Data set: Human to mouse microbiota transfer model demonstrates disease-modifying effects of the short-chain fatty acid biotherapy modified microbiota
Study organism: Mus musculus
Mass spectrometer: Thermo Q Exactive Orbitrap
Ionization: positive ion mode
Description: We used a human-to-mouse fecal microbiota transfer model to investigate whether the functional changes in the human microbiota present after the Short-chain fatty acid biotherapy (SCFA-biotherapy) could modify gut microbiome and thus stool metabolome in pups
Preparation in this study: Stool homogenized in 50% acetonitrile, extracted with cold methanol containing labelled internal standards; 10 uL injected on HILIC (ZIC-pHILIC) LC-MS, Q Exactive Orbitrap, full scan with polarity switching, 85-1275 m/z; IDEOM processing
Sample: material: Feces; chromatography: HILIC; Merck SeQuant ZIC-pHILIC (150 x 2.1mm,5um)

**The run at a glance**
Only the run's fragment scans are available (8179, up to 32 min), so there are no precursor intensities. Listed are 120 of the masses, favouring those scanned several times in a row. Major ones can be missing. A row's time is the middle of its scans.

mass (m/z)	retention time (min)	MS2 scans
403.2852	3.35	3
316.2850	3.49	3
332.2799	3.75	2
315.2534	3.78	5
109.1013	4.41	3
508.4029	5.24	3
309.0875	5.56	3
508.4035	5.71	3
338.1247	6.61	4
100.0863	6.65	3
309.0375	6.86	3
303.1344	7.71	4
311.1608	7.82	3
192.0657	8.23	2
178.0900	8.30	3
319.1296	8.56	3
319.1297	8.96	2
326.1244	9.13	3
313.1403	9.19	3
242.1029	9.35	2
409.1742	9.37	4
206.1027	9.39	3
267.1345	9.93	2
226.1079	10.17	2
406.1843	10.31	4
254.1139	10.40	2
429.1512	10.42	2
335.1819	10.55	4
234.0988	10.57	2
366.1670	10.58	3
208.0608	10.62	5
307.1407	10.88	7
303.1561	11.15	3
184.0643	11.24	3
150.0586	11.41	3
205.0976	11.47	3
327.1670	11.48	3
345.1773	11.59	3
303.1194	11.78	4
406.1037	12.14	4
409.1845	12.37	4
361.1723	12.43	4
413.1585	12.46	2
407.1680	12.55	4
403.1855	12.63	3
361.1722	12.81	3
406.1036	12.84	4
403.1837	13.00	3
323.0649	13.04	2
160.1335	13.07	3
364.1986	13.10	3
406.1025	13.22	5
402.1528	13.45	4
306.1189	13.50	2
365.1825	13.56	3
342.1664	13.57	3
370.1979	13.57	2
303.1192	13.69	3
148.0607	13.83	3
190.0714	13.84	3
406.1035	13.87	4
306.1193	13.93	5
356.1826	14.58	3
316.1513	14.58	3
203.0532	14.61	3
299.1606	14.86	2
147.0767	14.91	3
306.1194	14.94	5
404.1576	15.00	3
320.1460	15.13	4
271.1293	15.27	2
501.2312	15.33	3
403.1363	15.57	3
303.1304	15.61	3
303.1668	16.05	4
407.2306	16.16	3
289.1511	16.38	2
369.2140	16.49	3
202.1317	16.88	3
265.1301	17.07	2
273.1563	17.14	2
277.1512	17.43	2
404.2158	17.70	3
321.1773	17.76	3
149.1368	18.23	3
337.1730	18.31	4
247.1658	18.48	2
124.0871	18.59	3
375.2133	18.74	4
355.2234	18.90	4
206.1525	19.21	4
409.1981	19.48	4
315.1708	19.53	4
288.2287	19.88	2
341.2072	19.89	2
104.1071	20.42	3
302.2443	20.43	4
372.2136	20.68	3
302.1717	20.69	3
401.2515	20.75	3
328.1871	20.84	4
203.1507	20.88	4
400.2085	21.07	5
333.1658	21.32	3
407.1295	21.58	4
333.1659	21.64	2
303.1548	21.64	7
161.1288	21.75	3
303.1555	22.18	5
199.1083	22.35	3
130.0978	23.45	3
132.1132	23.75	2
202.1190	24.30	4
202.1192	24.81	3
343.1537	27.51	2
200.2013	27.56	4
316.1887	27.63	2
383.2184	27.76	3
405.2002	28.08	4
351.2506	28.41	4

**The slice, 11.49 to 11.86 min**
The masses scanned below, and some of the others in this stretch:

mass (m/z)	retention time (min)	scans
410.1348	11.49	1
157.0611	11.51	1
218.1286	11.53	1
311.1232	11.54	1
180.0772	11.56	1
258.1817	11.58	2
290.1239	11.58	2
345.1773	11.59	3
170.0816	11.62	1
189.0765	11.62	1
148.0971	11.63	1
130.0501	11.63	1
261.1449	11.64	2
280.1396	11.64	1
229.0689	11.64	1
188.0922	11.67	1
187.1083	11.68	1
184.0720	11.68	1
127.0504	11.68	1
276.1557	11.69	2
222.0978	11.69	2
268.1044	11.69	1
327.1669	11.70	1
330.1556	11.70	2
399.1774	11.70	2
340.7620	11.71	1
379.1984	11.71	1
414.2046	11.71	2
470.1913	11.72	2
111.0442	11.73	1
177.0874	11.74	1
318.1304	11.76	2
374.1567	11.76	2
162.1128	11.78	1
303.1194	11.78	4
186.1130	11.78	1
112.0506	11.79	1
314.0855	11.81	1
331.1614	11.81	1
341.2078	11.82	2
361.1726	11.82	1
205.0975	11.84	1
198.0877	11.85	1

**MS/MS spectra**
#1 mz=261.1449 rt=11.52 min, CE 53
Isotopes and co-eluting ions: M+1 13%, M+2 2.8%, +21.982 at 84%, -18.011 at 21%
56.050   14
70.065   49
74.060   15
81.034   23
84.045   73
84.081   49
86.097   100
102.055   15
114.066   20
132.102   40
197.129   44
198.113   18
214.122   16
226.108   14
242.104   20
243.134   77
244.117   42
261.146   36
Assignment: Likely formula C11H20N2O5 ([M+H]+, ion C11H21N2O5+).
Ranked candidates for C11H20N2O5 [M+H]+: gamma-Glutamylleucine, CC(C)CC(NC(=O)CCC(N)C(=O)O)C(=O)O: 0.07; Glu-Leu, CC(C)CC(NC(=O)C(N)CCC(=O)O)C(=O)O: 0.05; glutamylisoleucine, CCC(C)C(NC(=O)C(N)CCC(=O)O)C(=O)O: 0.04; other: 0.84
Annotated peaks: 56.050: C3H6N+; 70.065: C4H8N+; 74.060: C3H8NO+; 81.034: C5H5O+; 84.045: C4H6NO+; 84.081: C5H10N+; 86.097: C5H12N+; 102.055: C4H8NO2+; 132.102: C6H14NO2+; 197.129: C10H17N2O2+ (CH2O2 + H2O lost); 198.113: C10H16NO3+ (CH5NO2 lost); 226.108: C11H16NO4+ (H2O + NH3 lost); 243.134: C11H19N2O4+ (H2O lost); 244.117: C11H18NO5+ (NH3 lost); 261.146: C11H21N2O5+ precursor

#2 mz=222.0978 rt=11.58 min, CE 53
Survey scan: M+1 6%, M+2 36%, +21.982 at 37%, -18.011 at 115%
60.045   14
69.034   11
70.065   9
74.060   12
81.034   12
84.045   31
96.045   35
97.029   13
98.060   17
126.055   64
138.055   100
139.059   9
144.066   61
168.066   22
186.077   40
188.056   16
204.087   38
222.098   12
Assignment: C8H15NO6, seen as [M+H]+. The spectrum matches N-acetylglucosamine, C(C)(O)=NC1C(O)OC(CO)C(O)C1O (MSI level 2). The spectrum does not separate it from N-Acetyl-D-Mannosamine (CC(=O)NC(C=O)C(O)C(O)C(O)CO).
Annotated peaks: 60.045: C2H6NO+; 69.034: C4H5O+; 81.034: C5H5O+; 84.045: C4H6NO+; 96.045: C5H6NO+; 97.029: C5H5O2+; 98.060: C5H8NO+; 126.055: C6H8NO2+; 138.055: C7H8NO2+; 144.066: C6H10NO3+ (C2H6O3 lost); 168.066: C8H10NO3+ (3 H2O lost); 186.077: C8H12NO4+ (2 H2O lost); 204.087: C8H14NO5+ (H2O lost); 222.098: C8H16NO6+ precursor

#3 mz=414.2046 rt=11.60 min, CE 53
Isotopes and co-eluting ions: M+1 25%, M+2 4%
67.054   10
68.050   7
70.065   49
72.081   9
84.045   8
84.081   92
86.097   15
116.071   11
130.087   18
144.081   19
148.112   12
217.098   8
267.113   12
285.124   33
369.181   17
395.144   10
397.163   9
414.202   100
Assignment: Fragments with one fitting formula: 148.112 C10H14N+, 144.081 C10H10N+, 130.087 C6H12NO2+, 116.071 C5H10NO2+, 86.097 C5H12N+, 84.081 C5H10N+, 84.045 C4H6NO+, 72.081 C4H10N+, 70.065 C4H8N+, 68.050 C4H6N+, 67.054 C5H7+.

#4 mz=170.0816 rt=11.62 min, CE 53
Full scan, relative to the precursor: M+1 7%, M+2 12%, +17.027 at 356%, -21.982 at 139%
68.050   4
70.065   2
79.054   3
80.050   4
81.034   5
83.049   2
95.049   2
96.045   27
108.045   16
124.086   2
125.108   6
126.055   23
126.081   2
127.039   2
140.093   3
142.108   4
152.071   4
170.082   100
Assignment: Ion formula C8H12NO3+; adduct and structure open.
Annotated peaks: 68.050: C4H6N+; 70.065: C4H8N+; 79.054: C6H7+ (C2H5NO3 lost); 80.050: C5H6N+ (C3H6O3 lost); 81.034: C5H5O+ (C3H7NO2 lost); 83.049: C5H7O+ (C3H5NO2 lost); 95.049: C6H7O+ (C2H5NO2 lost); 96.045: C5H6NO+ (C3H6O2 lost); 108.045: C6H6NO+ (C2H6O2 lost); 126.055: C6H8NO2+ (C2H4O lost); 127.039: C6H7O3+ (C2H5N lost); 152.071: C8H10NO2+ (H2O lost); 170.082: C8H12NO3+ precursor

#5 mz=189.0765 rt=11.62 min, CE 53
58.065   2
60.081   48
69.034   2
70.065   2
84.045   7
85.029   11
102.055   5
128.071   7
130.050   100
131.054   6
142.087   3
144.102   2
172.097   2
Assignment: Fragments with one fitting formula: 130.050 C5H8NO3+, 128.071 C6H10NO2+, 85.029 C4H5O2+, 84.045 C4H6NO+. The spectrum may be mixed.

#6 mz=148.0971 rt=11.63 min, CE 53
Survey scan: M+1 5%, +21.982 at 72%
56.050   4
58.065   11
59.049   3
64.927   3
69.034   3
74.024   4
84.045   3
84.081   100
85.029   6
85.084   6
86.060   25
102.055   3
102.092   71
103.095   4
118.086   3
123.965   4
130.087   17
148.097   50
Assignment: Ion formula C6H14NO3+; adduct and structure open. Class: Carboxylic acids and derivatives.
Annotated peaks: 58.065: C3H8N+ (C3H6O3 lost); 74.024: C2H4NO2+ (C4H10O lost); 84.081: C5H10N+ (CH2O2 + H2O lost); 85.029: C4H5O2+; 86.060: C4H8NO+ (C2H6O2 lost); 102.092: C5H12NO+ (CH2O2 lost); 130.087: C6H12NO2+ (H2O lost); 148.097: C6H14NO3+ precursor

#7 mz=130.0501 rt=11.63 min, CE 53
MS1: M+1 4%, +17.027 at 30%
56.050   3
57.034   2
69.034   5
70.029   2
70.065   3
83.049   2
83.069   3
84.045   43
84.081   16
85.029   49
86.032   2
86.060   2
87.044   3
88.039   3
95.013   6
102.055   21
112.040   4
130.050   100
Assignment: Ion formula C5H8NO3+; adduct and structure open.
Annotated peaks: 56.050: C3H6N+ (C2H2O3 lost); 69.034: C4H5O+ (CH3NO2 lost); 70.029: C3H4NO+ (C2H4O2 lost); 84.045: C4H6NO+ (CH2O2 lost); 85.029: C4H5O2+ (CH3NO lost); 87.044: C4H7O2+ (HNCO lost); 88.039: C3H6NO2+ (C2H2O lost); 95.013: C5H3O2+ (H2O + NH3 lost); 102.055: C4H8NO2+ (CO lost); 112.040: C5H6NO2+ (H2O lost); 130.050: C5H8NO3+ precursor

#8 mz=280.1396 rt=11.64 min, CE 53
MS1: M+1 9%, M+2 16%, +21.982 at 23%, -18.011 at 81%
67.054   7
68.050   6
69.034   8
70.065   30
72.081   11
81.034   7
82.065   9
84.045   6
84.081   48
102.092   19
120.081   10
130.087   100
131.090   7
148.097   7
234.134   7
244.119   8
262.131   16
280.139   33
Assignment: Likely formula C11H21NO7 ([M+H]+, ion C11H22NO7+). Class: Carboxylic acids and derivatives.
Annotated peaks: 67.054: C5H7+; 68.050: C4H6N+; 69.034: C4H5O+; 70.065: C4H8N+; 72.081: C4H10N+; 81.034: C5H5O+; 82.065: C5H8N+; 84.045: C4H6NO+; 84.081: C5H10N+; 102.092: C5H12NO+; 120.081: C8H10N+; 130.087: C6H12NO2+; 148.097: C6H14NO3+; 234.134: C10H20NO5+ (CH2O2 lost); 244.119: C11H18NO5+ (2 H2O lost); 280.139: C11H22NO7+ precursor

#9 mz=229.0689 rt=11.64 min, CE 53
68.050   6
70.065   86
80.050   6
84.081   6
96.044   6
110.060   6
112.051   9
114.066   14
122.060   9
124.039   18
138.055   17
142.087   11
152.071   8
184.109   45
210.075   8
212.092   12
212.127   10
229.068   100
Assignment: Fragments with one fitting formula: 152.071 C8H10NO2+, 138.055 C7H8NO2+, 124.039 C6H6NO2+, 122.060 C7H8NO+, 114.066 C4H8N3O+, 112.051 C4H6N3O+, 110.060 C6H8NO+, 96.044 C5H6NO+, 80.050 C5H6N+, 70.065 C4H8N+, 68.050 C4H6N+. The spectrum may be mixed.

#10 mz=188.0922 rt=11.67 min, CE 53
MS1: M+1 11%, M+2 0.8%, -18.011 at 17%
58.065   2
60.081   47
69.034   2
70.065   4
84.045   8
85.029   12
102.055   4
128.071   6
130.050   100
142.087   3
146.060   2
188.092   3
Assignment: Likely formula C8H13NO4 ([M+H]+, ion C8H14NO4+).
Annotated peaks: 60.081: C3H10N+; 84.045: C4H6NO+; 85.029: C4H5O2+; 102.055: C4H8NO2+ (C4H6O2 lost); 128.071: C6H10NO2+ (C2H4O2 lost); 130.050: C5H8NO3+ (C3H6O lost); 188.092: C8H14NO4+ precursor

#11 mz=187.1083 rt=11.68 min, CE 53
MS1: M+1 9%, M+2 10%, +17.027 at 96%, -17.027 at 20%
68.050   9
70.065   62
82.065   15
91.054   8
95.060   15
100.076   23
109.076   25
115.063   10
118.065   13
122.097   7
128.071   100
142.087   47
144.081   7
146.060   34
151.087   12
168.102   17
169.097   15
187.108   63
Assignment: Ion formula probably C8H15N2O3+.
Annotated peaks: 68.050: C4H6N+; 70.065: C4H8N+; 82.065: C5H8N+; 91.054: C7H7+; 95.060: C5H7N2+ (C3H8O3 lost); 100.076: C5H10NO+ (C3H5NO2 lost); 109.076: C6H9N2+ (C2H6O3 lost); 128.071: C6H10NO2+ (C2H5NO lost); 142.087: C7H12NO2+ (CH3NO lost); 151.087: C8H11N2O+ (2 H2O lost); 169.097: C8H13N2O2+ (H2O lost); 187.108: C8H15N2O3+ precursor

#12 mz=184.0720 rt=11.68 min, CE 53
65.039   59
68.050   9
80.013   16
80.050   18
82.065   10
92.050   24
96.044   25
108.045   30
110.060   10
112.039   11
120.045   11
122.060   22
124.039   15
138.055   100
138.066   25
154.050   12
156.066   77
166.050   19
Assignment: Likely formula C7H9N3O3 ([M+H]+, ion C7H10N3O3+). The spectrum may be mixed.
Annotated peaks: 65.039: C5H5+; 68.050: C4H6N+; 80.013: C4H2NO+; 80.050: C5H6N+; 82.065: C5H8N+; 92.050: C6H6N+ (CH4N2O3 lost); 96.044: C5H6NO+ (C2H4N2O2 lost); 108.045: C6H6NO+ (CH4N2O2 lost); 110.060: C6H8NO+ (CH2N2O2 lost); 112.039: C5H6NO2+ (C2H4N2O lost); 124.039: C6H6NO2+ (CH4N2O lost); 138.066: C6H8N3O+ (CH2O2 lost)

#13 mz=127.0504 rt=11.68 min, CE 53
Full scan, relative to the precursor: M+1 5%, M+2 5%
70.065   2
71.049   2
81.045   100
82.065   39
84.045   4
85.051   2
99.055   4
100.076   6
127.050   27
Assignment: [M+H]+ of C5H6N2O2; best candidate, uncertain: 4-imidazoleacetic acid, O=C(O)Cc1cnc[nH]1.
Ranked candidates for C5H6N2O2 [M+H]+: 4-imidazoleacetic acid, O=C(O)Cc1cnc[nH]1: 0.50; other: 0.50
Annotated peaks: 81.045: C4H5N2+ (CH2O2 lost); 99.055: C4H7N2O+ (CO lost); 127.050: C5H7N2O2+ precursor

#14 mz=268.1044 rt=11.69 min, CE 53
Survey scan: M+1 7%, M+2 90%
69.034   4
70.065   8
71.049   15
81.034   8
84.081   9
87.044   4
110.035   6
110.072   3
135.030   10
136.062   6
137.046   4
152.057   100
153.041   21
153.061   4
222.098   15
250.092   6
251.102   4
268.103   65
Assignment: Level 3: C10H13N5O4 | [M+H]+ | 2'-Deoxyguanosine or isomer | Nc1nc2c(ncn2C2CC(O)C(CO)O2)c(=O)[nH]1.
Annotated peaks: 69.034: C4H5O+; 71.049: C4H7O+; 81.034: C5H5O+; 110.035: C4H4N3O+; 135.030: C5H3N4O+; 152.057: C5H6N5O+; 153.041: C5H5N4O2+; 268.103: C10H14N5O4+ precursor

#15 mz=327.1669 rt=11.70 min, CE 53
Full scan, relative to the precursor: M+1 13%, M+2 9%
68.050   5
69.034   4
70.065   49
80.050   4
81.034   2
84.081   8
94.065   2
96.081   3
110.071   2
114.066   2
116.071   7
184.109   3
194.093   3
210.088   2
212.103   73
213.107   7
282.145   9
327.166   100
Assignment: Likely formula C14H22N4O5 ([M+H]+, ion C14H23N4O5+).
Annotated peaks: 68.050: C4H6N+; 69.034: C4H5O+; 70.065: C4H8N+; 80.050: C5H6N+; 84.081: C5H10N+; 116.071: C5H10NO2+; 184.109: C8H14N3O2+; 212.103: C9H14N3O3+; 282.145: C13H20N3O4+ (CH3NO lost); 327.166: C14H23N4O5+ precursor

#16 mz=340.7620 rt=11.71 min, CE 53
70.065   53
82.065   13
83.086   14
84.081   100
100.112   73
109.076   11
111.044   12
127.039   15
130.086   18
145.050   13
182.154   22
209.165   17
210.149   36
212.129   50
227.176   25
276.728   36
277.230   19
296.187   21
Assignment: Fragments with one fitting formula: 130.086 C6H12NO2+, 127.039 C6H7O3+, 111.044 C6H7O2+, 109.076 C6H9N2+, 100.112 C6H14N+, 84.081 C5H10N+, 83.086 C6H11+, 82.065 C5H8N+, 70.065 C4H8N+. The spectrum may be mixed.

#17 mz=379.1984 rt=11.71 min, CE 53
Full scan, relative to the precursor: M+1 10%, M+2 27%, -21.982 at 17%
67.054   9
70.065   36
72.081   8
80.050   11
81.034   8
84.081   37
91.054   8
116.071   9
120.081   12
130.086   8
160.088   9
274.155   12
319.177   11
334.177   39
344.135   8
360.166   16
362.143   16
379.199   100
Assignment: Ion formula probably C18H27N4O5+. The call may need more than this one scan.
Ranked candidates for C18H26N4O5 [M+H]+: Asn-Val-Phe, CC(C)C(NC(=O)C(N)CC(N)=O)C(=O)NC(Cc1ccccc1)C(=O)O: 0.20; other: 0.80
Annotated peaks: 67.054: C5H7+; 70.065: C4H8N+; 72.081: C4H10N+; 80.050: C5H6N+; 81.034: C5H5O+; 84.081: C5H10N+; 91.054: C7H7+; 116.071: C5H10NO2+; 120.081: C8H10N+; 130.086: C6H12NO2+; 160.088: C9H10N3+; 274.155: C15H20N3O2+; 319.177: C16H23N4O3+ (C2H4O2 lost); 334.177: C17H24N3O4+ (CH3NO lost); 379.199: C18H27N4O5+ precursor

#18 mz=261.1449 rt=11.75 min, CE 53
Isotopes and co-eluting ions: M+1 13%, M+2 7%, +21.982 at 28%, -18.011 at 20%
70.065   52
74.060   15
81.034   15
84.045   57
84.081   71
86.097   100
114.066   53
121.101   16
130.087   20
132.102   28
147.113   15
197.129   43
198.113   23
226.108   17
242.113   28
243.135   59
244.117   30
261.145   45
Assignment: Likely formula C11H20N2O5 ([M+H]+, ion C11H21N2O5+). Class: Carboxylic acids and derivatives.
Ranked candidates for C11H20N2O5 [M+H]+: gamma-Glutamylleucine, CC(C)CC(NC(=O)CCC(N)C(=O)O)C(=O)O: 0.08; Glu-Leu, CC(C)CC(NC(=O)C(N)CCC(=O)O)C(=O)O: 0.04; other: 0.88
Annotated peaks: 70.065: C4H8N+; 74.060: C3H8NO+; 81.034: C5H5O+; 84.045: C4H6NO+; 84.081: C5H10N+; 86.097: C5H12N+; 121.101: C9H13+; 130.087: C6H12NO2+; 132.102: C6H14NO2+; 147.113: C6H15N2O2+; 197.129: C10H17N2O2+ (CH2O2 + H2O lost); 198.113: C10H16NO3+ (CH5NO2 lost); 226.108: C11H16NO4+ (H2O + NH3 lost); 243.135: C11H19N2O4+ (H2O lost); 244.117: C11H18NO5+ (NH3 lost); 261.145: C11H21N2O5+ precursor

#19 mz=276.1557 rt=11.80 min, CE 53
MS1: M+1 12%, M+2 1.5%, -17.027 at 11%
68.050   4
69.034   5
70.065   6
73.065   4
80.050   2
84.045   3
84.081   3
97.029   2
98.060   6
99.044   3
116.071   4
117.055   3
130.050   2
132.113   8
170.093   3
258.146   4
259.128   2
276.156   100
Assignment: Ion formula C11H22N3O5+; adduct and structure open.
Annotated peaks: 68.050: C4H6N+; 69.034: C4H5O+; 70.065: C4H8N+; 73.065: C4H9O+; 80.050: C5H6N+; 84.045: C4H6NO+; 84.081: C5H10N+; 97.029: C5H5O2+; 98.060: C5H8NO+; 99.044: C5H7O2+; 116.071: C5H10NO2+; 117.055: C5H9O3+; 130.050: C5H8NO3+; 132.113: C5H14N3O+; 170.093: C7H12N3O2+; 258.146: C11H20N3O4+ (H2O lost); 276.156: C11H22N3O5+ precursor

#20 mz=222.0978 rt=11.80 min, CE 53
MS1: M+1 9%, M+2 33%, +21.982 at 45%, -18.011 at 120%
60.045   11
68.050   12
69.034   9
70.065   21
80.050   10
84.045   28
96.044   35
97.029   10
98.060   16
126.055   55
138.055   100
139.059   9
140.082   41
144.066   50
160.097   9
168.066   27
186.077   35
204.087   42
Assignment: [M+H]+ of C8H15NO6; probably N-acetylglucosamine, CC(=O)NC1C(O)OC(CO)C(O)C1O or a near isomer.
Annotated peaks: 60.045: C2H6NO+; 68.050: C4H6N+; 69.034: C4H5O+; 70.065: C4H8N+; 80.050: C5H6N+; 84.045: C4H6NO+; 96.044: C5H6NO+; 97.029: C5H5O2+; 98.060: C5H8NO+; 126.055: C6H8NO2+; 138.055: C7H8NO2+; 144.066: C6H10NO3+ (C2H6O3 lost); 160.097: C7H14NO3+ (CH2O3 lost); 168.066: C8H10NO3+ (3 H2O lost); 186.077: C8H12NO4+ (2 H2O lost); 204.087: C8H14NO5+ (H2O lost)

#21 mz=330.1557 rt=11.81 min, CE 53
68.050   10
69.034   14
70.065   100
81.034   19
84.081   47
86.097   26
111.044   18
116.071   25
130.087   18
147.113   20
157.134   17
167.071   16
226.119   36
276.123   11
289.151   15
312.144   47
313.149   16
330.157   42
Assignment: Precursor loses H2O to 312.144, 3 H2O to 276.123. Fragments with one fitting formula: 167.071 C9H11O3+, 157.134 C8H17N2O+, 147.113 C6H15N2O2+, 130.087 C6H12NO2+, 116.071 C5H10NO2+, 111.044 C6H7O2+, 86.097 C5H12N+, 84.081 C5H10N+, 81.034 C5H5O+, 70.065 C4H8N+, 69.034 C4H5O+, 68.050 C4H6N+.

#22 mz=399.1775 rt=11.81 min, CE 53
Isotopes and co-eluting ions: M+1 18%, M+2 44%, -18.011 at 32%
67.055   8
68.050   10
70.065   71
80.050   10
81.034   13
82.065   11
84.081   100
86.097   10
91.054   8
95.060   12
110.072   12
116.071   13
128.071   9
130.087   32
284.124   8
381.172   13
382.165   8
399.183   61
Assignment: Fragments with one fitting formula: 130.087 C6H12NO2+, 128.071 C6H10NO2+, 116.071 C5H10NO2+, 110.072 C5H8N3+, 95.060 C5H7N2+, 91.054 C7H7+, 86.097 C5H12N+, 84.081 C5H10N+, 82.065 C5H8N+, 81.034 C5H5O+, 80.050 C5H6N+, 70.065 C4H8N+, 68.050 C4H6N+, 67.055 C5H7+. Tentative formulas, best first: C19H31N2O3S2+ 0.11; C18H27N2O8+ 0.09.

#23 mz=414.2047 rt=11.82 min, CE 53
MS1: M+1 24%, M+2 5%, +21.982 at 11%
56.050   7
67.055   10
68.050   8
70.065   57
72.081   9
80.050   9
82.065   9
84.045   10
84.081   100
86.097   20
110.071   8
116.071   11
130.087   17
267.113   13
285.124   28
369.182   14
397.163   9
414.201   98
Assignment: Precursor loses CH3NO to 369.182. Fragments with one fitting formula: 130.087 C6H12NO2+, 116.071 C5H10NO2+, 110.071 C5H8N3+, 86.097 C5H12N+, 84.081 C5H10N+, 84.045 C4H6NO+, 82.065 C5H8N+, 80.050 C5H6N+, 72.081 C4H10N+, 70.065 C4H8N+, 68.050 C4H6N+, 67.055 C5H7+, 56.050 C3H6N+.

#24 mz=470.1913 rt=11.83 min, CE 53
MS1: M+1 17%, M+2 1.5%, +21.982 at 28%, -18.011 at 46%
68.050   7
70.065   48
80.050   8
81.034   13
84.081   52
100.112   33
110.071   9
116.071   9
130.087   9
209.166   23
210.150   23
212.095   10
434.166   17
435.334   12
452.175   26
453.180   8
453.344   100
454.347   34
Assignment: Fragments with one fitting formula: 130.087 C6H12NO2+, 116.071 C5H10NO2+, 110.071 C5H8N3+, 100.112 C6H14N+, 84.081 C5H10N+, 81.034 C5H5O+, 80.050 C5H6N+, 70.065 C4H8N+, 68.050 C4H6N+.

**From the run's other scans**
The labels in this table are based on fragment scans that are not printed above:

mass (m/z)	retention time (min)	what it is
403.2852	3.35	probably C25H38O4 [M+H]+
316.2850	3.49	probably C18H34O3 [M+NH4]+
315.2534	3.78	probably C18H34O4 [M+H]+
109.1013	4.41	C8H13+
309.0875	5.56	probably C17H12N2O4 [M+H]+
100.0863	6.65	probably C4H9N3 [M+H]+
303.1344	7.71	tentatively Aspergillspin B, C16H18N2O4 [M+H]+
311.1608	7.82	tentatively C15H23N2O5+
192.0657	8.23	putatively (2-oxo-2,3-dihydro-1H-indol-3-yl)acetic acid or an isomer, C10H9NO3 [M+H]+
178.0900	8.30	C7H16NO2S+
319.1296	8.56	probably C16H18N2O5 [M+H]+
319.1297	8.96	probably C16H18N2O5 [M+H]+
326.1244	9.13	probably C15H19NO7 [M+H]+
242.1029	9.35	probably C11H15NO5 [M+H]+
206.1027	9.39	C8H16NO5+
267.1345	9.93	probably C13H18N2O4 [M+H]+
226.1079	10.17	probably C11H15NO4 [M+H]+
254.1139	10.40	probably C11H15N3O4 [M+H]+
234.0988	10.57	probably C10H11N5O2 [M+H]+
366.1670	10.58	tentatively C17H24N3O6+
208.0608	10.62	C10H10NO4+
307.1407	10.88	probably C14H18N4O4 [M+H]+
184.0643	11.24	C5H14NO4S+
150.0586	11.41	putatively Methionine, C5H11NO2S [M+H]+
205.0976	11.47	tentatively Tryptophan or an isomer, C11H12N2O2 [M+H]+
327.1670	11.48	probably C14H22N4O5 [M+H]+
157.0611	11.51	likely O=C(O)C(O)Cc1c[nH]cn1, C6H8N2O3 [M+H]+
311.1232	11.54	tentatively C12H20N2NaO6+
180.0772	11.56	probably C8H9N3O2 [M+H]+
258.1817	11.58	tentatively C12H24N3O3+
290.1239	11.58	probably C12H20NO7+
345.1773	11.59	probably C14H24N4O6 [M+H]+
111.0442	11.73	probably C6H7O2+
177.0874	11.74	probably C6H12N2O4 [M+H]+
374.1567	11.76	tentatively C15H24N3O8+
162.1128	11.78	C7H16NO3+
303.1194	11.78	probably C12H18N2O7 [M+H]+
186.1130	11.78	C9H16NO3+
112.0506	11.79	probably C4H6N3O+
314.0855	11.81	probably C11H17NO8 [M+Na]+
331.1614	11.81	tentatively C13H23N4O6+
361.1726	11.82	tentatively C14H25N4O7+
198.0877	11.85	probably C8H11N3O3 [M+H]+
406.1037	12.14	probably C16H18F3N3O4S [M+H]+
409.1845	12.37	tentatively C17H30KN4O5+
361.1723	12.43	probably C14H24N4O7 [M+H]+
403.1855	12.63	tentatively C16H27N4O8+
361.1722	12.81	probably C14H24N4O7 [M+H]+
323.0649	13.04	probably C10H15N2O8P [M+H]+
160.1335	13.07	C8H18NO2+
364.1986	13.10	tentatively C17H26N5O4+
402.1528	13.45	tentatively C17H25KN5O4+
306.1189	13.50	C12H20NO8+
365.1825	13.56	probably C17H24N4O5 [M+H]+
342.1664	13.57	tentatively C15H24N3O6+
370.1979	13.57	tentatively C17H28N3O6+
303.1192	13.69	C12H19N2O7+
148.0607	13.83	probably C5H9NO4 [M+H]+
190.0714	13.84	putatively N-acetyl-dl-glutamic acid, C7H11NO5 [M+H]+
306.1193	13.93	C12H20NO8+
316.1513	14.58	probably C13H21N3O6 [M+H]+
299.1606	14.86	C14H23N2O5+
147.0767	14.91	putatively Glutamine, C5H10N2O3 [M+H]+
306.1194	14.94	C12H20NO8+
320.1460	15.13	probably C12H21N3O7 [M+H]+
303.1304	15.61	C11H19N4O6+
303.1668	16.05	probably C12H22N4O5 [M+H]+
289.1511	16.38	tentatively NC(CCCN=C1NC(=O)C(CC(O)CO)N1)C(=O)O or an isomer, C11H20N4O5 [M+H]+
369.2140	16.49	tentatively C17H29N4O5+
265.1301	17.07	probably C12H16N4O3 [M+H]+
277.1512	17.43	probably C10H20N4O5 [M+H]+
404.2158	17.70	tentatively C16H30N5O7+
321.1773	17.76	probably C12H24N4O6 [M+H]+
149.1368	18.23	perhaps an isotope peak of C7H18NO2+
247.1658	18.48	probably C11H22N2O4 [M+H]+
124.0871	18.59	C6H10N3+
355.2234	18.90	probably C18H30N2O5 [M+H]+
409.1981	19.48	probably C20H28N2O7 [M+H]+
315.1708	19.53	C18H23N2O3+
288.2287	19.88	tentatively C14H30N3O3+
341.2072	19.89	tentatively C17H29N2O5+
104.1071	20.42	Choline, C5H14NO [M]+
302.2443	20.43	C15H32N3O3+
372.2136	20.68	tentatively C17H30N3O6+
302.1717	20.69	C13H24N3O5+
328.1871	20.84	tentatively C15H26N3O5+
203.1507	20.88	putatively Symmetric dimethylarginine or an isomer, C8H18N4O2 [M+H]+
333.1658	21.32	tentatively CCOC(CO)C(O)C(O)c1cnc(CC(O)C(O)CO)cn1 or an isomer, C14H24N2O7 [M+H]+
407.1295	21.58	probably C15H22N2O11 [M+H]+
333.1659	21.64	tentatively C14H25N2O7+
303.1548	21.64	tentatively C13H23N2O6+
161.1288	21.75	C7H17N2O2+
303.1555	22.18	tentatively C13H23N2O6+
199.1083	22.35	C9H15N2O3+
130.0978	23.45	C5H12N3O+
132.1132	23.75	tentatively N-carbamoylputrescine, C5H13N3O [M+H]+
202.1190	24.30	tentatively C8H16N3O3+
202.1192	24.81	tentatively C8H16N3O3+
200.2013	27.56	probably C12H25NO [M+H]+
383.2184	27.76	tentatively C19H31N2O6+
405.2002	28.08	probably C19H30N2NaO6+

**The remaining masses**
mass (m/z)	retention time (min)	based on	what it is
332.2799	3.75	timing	probably [M+NH4]+ of the molecule that gives 315.2534 (C18H34O4)
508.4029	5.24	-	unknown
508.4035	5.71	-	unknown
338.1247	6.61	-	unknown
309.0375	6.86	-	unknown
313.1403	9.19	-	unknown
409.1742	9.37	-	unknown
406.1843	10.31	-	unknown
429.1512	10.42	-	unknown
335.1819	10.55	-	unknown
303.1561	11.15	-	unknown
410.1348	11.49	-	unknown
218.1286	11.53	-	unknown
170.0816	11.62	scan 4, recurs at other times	C8H12NO3+ (perhaps background, or a peak's tail)
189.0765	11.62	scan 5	unknown
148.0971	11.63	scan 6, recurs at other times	C6H14NO3+ (perhaps background, or a peak's tail)
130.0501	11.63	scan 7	C5H8NO3+
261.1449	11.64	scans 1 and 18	probably C11H20N2O5 [M+H]+
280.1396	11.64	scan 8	probably C11H21NO7 [M+H]+
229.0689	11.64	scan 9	unknown
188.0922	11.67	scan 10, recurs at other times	probably C8H13NO4 [M+H]+ (perhaps background, or a peak's tail)
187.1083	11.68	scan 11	tentatively C8H15N2O3+
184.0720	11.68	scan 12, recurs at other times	probably C7H9N3O3 [M+H]+ (the spectrum may be mixed) (perhaps background, or a peak's tail)
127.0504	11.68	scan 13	tentatively 4-imidazoleacetic acid, C5H6N2O2 [M+H]+
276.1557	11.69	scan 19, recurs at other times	C11H22N3O5+ (perhaps background, or a peak's tail)
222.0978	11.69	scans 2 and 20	putatively N-acetylglucosamine or an isomer, C8H15NO6 [M+H]+
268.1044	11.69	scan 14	tentatively 2'-Deoxyguanosine or an isomer, C10H13N5O4 [M+H]+
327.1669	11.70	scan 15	probably C14H22N4O5 [M+H]+
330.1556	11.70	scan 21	unknown
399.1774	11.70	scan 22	unknown
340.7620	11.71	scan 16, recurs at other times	unknown (perhaps background, or a peak's tail)
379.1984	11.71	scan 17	tentatively C18H27N4O5+
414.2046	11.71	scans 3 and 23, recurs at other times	unknown (perhaps background, or a peak's tail)
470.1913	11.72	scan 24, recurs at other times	unknown (perhaps background, or a peak's tail)
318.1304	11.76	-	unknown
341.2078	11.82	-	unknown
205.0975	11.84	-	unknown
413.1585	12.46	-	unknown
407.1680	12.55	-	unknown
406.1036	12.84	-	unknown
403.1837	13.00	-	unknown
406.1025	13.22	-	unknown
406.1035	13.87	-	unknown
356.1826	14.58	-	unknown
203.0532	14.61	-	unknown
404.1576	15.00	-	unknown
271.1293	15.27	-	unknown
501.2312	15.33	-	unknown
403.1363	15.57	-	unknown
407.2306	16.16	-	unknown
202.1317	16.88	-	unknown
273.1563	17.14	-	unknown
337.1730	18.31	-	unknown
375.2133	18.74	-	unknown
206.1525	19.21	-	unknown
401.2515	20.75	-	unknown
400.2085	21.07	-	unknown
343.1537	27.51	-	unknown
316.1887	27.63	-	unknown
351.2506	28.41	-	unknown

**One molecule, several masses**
- At 3.78 min, 2 masses probably come from one molecule, C18H34O4: 315.2534 [M+H]+ and 332.2799 [M+NH4]+.